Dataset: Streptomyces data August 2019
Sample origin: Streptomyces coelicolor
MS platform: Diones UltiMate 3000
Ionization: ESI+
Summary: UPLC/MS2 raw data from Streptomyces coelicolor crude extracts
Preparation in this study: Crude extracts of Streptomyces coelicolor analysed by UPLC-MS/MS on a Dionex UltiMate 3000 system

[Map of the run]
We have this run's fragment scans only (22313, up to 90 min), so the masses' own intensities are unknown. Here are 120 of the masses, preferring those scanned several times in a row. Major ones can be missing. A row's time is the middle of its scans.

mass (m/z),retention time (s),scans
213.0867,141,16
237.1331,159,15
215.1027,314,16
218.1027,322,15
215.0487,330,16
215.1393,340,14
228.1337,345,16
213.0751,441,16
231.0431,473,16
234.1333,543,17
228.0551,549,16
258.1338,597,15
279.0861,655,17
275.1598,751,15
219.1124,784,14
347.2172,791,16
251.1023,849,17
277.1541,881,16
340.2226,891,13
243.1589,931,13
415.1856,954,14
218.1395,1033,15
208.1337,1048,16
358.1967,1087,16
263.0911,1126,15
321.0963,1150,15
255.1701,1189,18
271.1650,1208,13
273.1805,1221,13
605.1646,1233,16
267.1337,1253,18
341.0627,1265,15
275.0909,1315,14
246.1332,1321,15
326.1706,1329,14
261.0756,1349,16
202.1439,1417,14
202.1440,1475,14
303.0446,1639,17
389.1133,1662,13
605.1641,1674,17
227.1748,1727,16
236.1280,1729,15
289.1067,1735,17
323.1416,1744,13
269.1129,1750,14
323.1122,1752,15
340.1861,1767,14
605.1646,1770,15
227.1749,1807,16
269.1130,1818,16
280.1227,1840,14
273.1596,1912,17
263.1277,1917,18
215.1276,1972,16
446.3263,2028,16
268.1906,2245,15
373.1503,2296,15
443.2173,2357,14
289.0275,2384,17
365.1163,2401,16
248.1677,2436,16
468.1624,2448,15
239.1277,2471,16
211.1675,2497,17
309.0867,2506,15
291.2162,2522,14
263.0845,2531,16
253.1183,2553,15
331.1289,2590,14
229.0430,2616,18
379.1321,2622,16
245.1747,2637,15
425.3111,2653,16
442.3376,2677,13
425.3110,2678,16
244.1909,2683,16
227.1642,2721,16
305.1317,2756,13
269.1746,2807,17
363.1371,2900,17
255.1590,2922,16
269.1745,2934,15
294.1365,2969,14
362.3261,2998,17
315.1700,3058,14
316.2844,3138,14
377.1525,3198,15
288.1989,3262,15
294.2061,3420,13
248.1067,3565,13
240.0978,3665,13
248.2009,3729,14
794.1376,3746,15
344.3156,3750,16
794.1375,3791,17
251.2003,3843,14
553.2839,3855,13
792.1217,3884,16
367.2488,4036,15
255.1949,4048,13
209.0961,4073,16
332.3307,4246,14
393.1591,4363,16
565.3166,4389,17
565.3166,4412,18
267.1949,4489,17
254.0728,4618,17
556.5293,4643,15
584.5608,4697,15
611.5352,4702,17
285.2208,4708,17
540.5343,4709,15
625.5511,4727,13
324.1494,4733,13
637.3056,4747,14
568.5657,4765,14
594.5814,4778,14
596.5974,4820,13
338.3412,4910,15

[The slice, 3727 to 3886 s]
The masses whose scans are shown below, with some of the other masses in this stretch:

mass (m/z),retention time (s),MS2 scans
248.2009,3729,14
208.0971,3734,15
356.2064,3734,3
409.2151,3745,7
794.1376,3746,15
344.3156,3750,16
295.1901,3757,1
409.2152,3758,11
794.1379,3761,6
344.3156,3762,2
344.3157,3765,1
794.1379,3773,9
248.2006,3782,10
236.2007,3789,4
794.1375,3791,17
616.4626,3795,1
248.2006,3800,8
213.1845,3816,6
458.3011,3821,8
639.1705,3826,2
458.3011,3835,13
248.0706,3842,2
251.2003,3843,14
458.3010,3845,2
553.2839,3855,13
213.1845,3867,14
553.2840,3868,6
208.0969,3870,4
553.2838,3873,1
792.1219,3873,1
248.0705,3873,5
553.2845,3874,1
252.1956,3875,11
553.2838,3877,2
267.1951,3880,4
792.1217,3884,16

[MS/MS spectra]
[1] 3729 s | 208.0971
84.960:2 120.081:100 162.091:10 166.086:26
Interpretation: [M+H]+ of C11H13NO3; best candidate, uncertain: N-acetylphenylalanine, CC(=O)NC(Cc1ccccc1)C(=O)O. (p = 0.61). Class: Carboxylic acids and derivatives.
Possible structures for C11H13NO3 [M+H]+ (probability): N-acetylphenylalanine, CC(=O)NC(Cc1ccccc1)C(=O)O 61%; other 39%
Fragment ions: 166.086 C9H12NO2+ loss of C2H2O; 162.091 C10H12NO+ loss of CH2O2; 120.081 C8H10N+ loss of C3H4O3

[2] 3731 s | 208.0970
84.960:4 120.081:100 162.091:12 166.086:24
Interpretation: [M+H]+ of C11H13NO3; best candidate, uncertain: N-acetylphenylalanine, CC(=O)NC(Cc1ccccc1)C(=O)O. (p = 0.61). Class: Carboxylic acids and derivatives.
Possible structures for C11H13NO3 [M+H]+ (probability): N-acetylphenylalanine, CC(=O)NC(Cc1ccccc1)C(=O)O 61%; other 39%
Fragment ions: 166.086 C9H12NO2+ loss of C2H2O; 162.091 C10H12NO+ loss of CH2O2; 120.081 C8H10N+ loss of C3H4O3

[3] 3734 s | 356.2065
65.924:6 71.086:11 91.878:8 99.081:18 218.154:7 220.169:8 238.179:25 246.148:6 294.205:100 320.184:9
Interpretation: C18H30NO6+; most likely C18H29NO6 as [M+H]+. No structure assigned. (p = 0.77).
Fragment ions: 320.184 C18H26NO4+ loss of 2 H2O; 294.205 C17H28NO3+ loss of CH2O3; 246.148 C15H20NO2+; 238.179 C14H24NO2+; 220.169 C14H22NO+; 218.154 C14H20NO+; 99.081 C6H11O+; 71.086 C5H11+

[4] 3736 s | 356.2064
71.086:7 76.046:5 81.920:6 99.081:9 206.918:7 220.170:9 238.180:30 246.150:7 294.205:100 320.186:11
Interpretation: C18H30NO6+; most likely C18H29NO6 as [M+H]+. No structure assigned. (p = 0.78).
Fragment ions: 320.186 C18H26NO4+ loss of 2 H2O; 294.205 C17H28NO3+ loss of CH2O3; 238.180 C14H24NO2+; 220.170 C14H22NO+; 99.081 C6H11O+; 71.086 C5H11+

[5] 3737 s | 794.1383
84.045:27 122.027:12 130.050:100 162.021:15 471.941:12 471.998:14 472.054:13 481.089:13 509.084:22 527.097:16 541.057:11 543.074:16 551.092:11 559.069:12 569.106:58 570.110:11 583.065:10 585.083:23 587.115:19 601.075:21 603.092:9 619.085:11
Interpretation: Tentative composition C37H32NO17S+. This scan alone may not settle the call. (p = 0.71).
Fragment ions: 509.084 C29H17O9+; 481.089 C28H17O8+; 162.021 C5H8NO3S+; 130.050 C5H8NO3+; 122.027 C3H8NO2S+; 84.045 C4H6NO+

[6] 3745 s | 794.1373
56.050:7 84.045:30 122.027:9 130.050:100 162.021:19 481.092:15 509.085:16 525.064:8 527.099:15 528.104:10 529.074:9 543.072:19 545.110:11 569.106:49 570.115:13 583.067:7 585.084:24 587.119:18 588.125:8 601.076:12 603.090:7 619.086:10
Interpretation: Fragments with one fitting formula: 130.050 C5H8NO3+, 84.045 C4H6NO+, 56.050 C3H6N+. Formula: undetermined. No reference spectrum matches.

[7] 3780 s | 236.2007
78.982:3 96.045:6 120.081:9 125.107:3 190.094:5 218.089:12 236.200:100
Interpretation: Ion formula C15H26NO+; adduct and structure open. This scan alone may not settle the call.

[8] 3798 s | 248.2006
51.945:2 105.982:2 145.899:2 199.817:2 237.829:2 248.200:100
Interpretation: Tentative composition C16H26NO+.

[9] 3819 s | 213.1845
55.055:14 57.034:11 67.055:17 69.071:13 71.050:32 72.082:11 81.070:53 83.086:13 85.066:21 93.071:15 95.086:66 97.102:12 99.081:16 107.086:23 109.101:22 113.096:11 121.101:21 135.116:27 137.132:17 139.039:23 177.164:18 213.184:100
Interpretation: Neutral losses: 2 H2O to 177.164. Fragments with one fitting formula: 137.132 C10H17+, 109.101 C8H13+, 99.081 C6H11O+, 97.102 C7H13+, 95.086 C7H11+, 85.066 C5H9O+, 83.086 C6H11+, 81.070 C6H9+, 71.050 C4H7O+, 69.071 C5H9+. Formula: undetermined. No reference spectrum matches.

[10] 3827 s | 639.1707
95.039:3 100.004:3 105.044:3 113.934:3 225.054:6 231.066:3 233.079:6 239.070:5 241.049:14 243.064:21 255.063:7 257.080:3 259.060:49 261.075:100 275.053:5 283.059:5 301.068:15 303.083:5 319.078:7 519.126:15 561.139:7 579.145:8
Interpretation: Formula candidates: C32H31O14+ 0.38. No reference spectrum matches.

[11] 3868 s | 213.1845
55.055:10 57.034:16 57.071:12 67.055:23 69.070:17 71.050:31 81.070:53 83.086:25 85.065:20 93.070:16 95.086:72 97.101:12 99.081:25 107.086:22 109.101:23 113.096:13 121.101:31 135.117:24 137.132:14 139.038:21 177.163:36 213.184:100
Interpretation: Neutral losses: 2 H2O to 177.163. Fragments with one fitting formula: 137.132 C10H17+, 109.101 C8H13+, 99.081 C6H11O+, 97.101 C7H13+, 95.086 C7H11+, 85.065 C5H9O+, 83.086 C6H11+, 81.070 C6H9+, 71.050 C4H7O+, 69.070 C5H9+, 67.055 C5H7+, 57.071 C4H9+, 57.034 C3H5O+, 55.055 C4H7+. Formula: undetermined. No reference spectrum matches.

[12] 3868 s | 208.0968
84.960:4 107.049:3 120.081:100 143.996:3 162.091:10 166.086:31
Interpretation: [M+H]+ of C11H13NO3; best candidate, uncertain: N-acetylphenylalanine, CC(=O)NC(Cc1ccccc1)C(=O)O. (p = 0.61). Class: Carboxylic acids and derivatives.
Possible structures for C11H13NO3 [M+H]+ (probability): N-acetylphenylalanine, CC(=O)NC(Cc1ccccc1)C(=O)O 61%; other 39%
Fragment ions: 166.086 C9H12NO2+ loss of C2H2O; 162.091 C10H12NO+ loss of CH2O2; 120.081 C8H10N+ loss of C3H4O3

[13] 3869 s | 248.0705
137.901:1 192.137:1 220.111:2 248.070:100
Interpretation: Tentative composition C16H10NO2+.

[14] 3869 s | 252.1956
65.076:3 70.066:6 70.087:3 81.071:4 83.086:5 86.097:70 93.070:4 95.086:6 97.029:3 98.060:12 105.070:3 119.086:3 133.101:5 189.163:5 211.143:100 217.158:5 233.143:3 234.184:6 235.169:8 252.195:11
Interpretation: Ion formula C15H26NO2+; adduct and structure open. Much of the strong signal is not assigned to this ion.

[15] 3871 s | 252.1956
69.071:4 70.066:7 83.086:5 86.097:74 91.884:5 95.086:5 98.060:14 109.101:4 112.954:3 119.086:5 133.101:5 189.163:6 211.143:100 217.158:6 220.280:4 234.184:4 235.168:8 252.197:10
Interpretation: Ion formula C15H26NO2+; adduct and structure open. Much of the strong signal is not assigned to this ion.

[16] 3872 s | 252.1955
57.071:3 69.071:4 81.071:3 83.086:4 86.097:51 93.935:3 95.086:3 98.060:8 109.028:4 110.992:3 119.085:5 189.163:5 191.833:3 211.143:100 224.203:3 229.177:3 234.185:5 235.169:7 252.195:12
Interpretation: Ion formula C15H26NO2+; adduct and structure open. Much of the strong signal is not assigned to this ion.

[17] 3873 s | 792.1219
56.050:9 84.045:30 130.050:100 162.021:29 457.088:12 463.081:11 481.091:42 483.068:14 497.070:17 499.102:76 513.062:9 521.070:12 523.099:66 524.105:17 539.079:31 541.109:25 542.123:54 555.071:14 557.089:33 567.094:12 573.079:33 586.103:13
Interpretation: Fragments with one fitting formula: 130.050 C5H8NO3+, 84.045 C4H6NO+, 56.050 C3H6N+. Formula: undetermined. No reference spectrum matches.

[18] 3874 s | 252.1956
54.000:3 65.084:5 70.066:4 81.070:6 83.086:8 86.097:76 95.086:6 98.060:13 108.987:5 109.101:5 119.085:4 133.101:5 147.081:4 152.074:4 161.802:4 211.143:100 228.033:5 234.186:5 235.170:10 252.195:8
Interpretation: Ion formula C15H26NO2+; adduct and structure open. Much of the strong signal is not assigned to this ion.

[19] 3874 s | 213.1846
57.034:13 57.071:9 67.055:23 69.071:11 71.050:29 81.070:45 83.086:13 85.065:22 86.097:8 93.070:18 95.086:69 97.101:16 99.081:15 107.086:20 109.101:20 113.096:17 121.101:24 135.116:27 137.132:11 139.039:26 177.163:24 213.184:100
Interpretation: Neutral losses: 2 H2O to 177.163. Fragments with one fitting formula: 137.132 C10H17+, 109.101 C8H13+, 99.081 C6H11O+, 97.101 C7H13+, 95.086 C7H11+, 85.065 C5H9O+, 83.086 C6H11+, 81.070 C6H9+, 71.050 C4H7O+, 69.071 C5H9+, 67.055 C5H7+, 57.071 C4H9+, 57.034 C3H5O+. Formula: undetermined. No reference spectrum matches.

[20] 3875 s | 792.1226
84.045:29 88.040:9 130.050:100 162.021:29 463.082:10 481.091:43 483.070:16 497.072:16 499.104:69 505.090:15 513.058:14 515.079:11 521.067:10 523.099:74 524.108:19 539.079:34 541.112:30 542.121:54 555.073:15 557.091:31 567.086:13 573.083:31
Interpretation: Fragments with one fitting formula: 130.050 C5H8NO3+, 88.040 C3H6NO2+, 84.045 C4H6NO+. Formula: undetermined. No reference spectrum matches.

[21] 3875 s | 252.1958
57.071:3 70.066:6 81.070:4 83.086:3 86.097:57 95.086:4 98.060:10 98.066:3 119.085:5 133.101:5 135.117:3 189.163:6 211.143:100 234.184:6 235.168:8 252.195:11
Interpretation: Ion formula C15H26NO2+; adduct and structure open. Much of the strong signal is not assigned to this ion.

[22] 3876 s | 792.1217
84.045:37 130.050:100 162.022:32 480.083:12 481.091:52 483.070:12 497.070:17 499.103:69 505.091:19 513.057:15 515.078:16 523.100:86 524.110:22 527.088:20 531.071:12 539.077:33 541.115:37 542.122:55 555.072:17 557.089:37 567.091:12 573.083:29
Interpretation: Fragments with one fitting formula: 130.050 C5H8NO3+, 84.045 C4H6NO+. Formula: undetermined. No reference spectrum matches.

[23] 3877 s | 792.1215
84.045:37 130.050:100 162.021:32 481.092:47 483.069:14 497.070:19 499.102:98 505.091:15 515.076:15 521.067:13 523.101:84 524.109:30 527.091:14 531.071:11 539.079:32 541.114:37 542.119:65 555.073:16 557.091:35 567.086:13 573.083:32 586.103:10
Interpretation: Fragments with one fitting formula: 130.050 C5H8NO3+, 84.045 C4H6NO+. Formula: undetermined. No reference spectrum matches.

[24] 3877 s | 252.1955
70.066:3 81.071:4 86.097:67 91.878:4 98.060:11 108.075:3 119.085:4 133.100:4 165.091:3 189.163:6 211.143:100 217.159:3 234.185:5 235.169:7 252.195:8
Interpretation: Ion formula C15H26NO2+; adduct and structure open. Much of the strong signal is not assigned to this ion.

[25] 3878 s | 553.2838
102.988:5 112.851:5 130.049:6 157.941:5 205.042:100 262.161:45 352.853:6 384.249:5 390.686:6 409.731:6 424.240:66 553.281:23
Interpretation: Neutral losses: C5H7NO3 to 424.240. Fragments with one fitting formula: 130.049 C5H8NO3+. Formula: undetermined. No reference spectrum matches.

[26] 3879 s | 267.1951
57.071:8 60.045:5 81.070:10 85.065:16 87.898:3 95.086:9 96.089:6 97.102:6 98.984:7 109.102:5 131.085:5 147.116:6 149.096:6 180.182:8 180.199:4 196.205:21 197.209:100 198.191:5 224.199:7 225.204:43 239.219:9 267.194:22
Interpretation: Tentative composition C16H27O3+. Much of the strong signal is not assigned to this ion.

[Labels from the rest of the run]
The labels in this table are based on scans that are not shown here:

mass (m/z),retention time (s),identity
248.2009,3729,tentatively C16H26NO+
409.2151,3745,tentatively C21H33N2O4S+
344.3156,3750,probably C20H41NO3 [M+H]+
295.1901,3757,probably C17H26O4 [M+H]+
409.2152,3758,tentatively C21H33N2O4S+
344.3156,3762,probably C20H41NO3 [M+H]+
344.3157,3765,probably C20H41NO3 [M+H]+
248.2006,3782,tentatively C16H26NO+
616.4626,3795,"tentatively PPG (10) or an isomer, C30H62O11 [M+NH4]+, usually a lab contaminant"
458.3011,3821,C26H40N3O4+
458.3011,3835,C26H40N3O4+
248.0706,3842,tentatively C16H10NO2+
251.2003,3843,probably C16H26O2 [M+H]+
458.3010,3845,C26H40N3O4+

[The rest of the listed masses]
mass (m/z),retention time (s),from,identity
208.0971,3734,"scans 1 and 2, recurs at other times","tentatively N-acetylphenylalanine, C11H13NO3 [M+H]+ (perhaps background, or a peak's tail)"
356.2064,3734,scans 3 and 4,probably C18H29NO6 [M+H]+
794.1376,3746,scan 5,tentatively C37H32NO17S+
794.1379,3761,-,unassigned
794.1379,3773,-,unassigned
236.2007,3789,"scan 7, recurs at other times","probably C15H26NO+ (perhaps background, or a peak's tail)"
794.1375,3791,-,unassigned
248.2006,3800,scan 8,tentatively C16H26NO+
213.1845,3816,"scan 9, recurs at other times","unassigned (perhaps background, or a peak's tail)"
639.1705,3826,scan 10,unassigned
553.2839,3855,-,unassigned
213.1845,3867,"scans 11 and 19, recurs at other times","unassigned (perhaps background, or a peak's tail)"
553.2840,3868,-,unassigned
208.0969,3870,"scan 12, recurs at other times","tentatively N-acetylphenylalanine, C11H13NO3 [M+H]+ (perhaps background, or a peak's tail)"
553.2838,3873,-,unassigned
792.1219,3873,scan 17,unassigned
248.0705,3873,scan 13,tentatively C16H10NO2+
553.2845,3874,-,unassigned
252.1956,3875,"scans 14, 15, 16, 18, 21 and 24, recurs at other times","probably C15H26NO2+ (the spectrum may be mixed) (perhaps background, or a peak's tail)"
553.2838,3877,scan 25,unassigned
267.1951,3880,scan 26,tentatively C16H27O3+ (the spectrum may be mixed)
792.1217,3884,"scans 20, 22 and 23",unassigned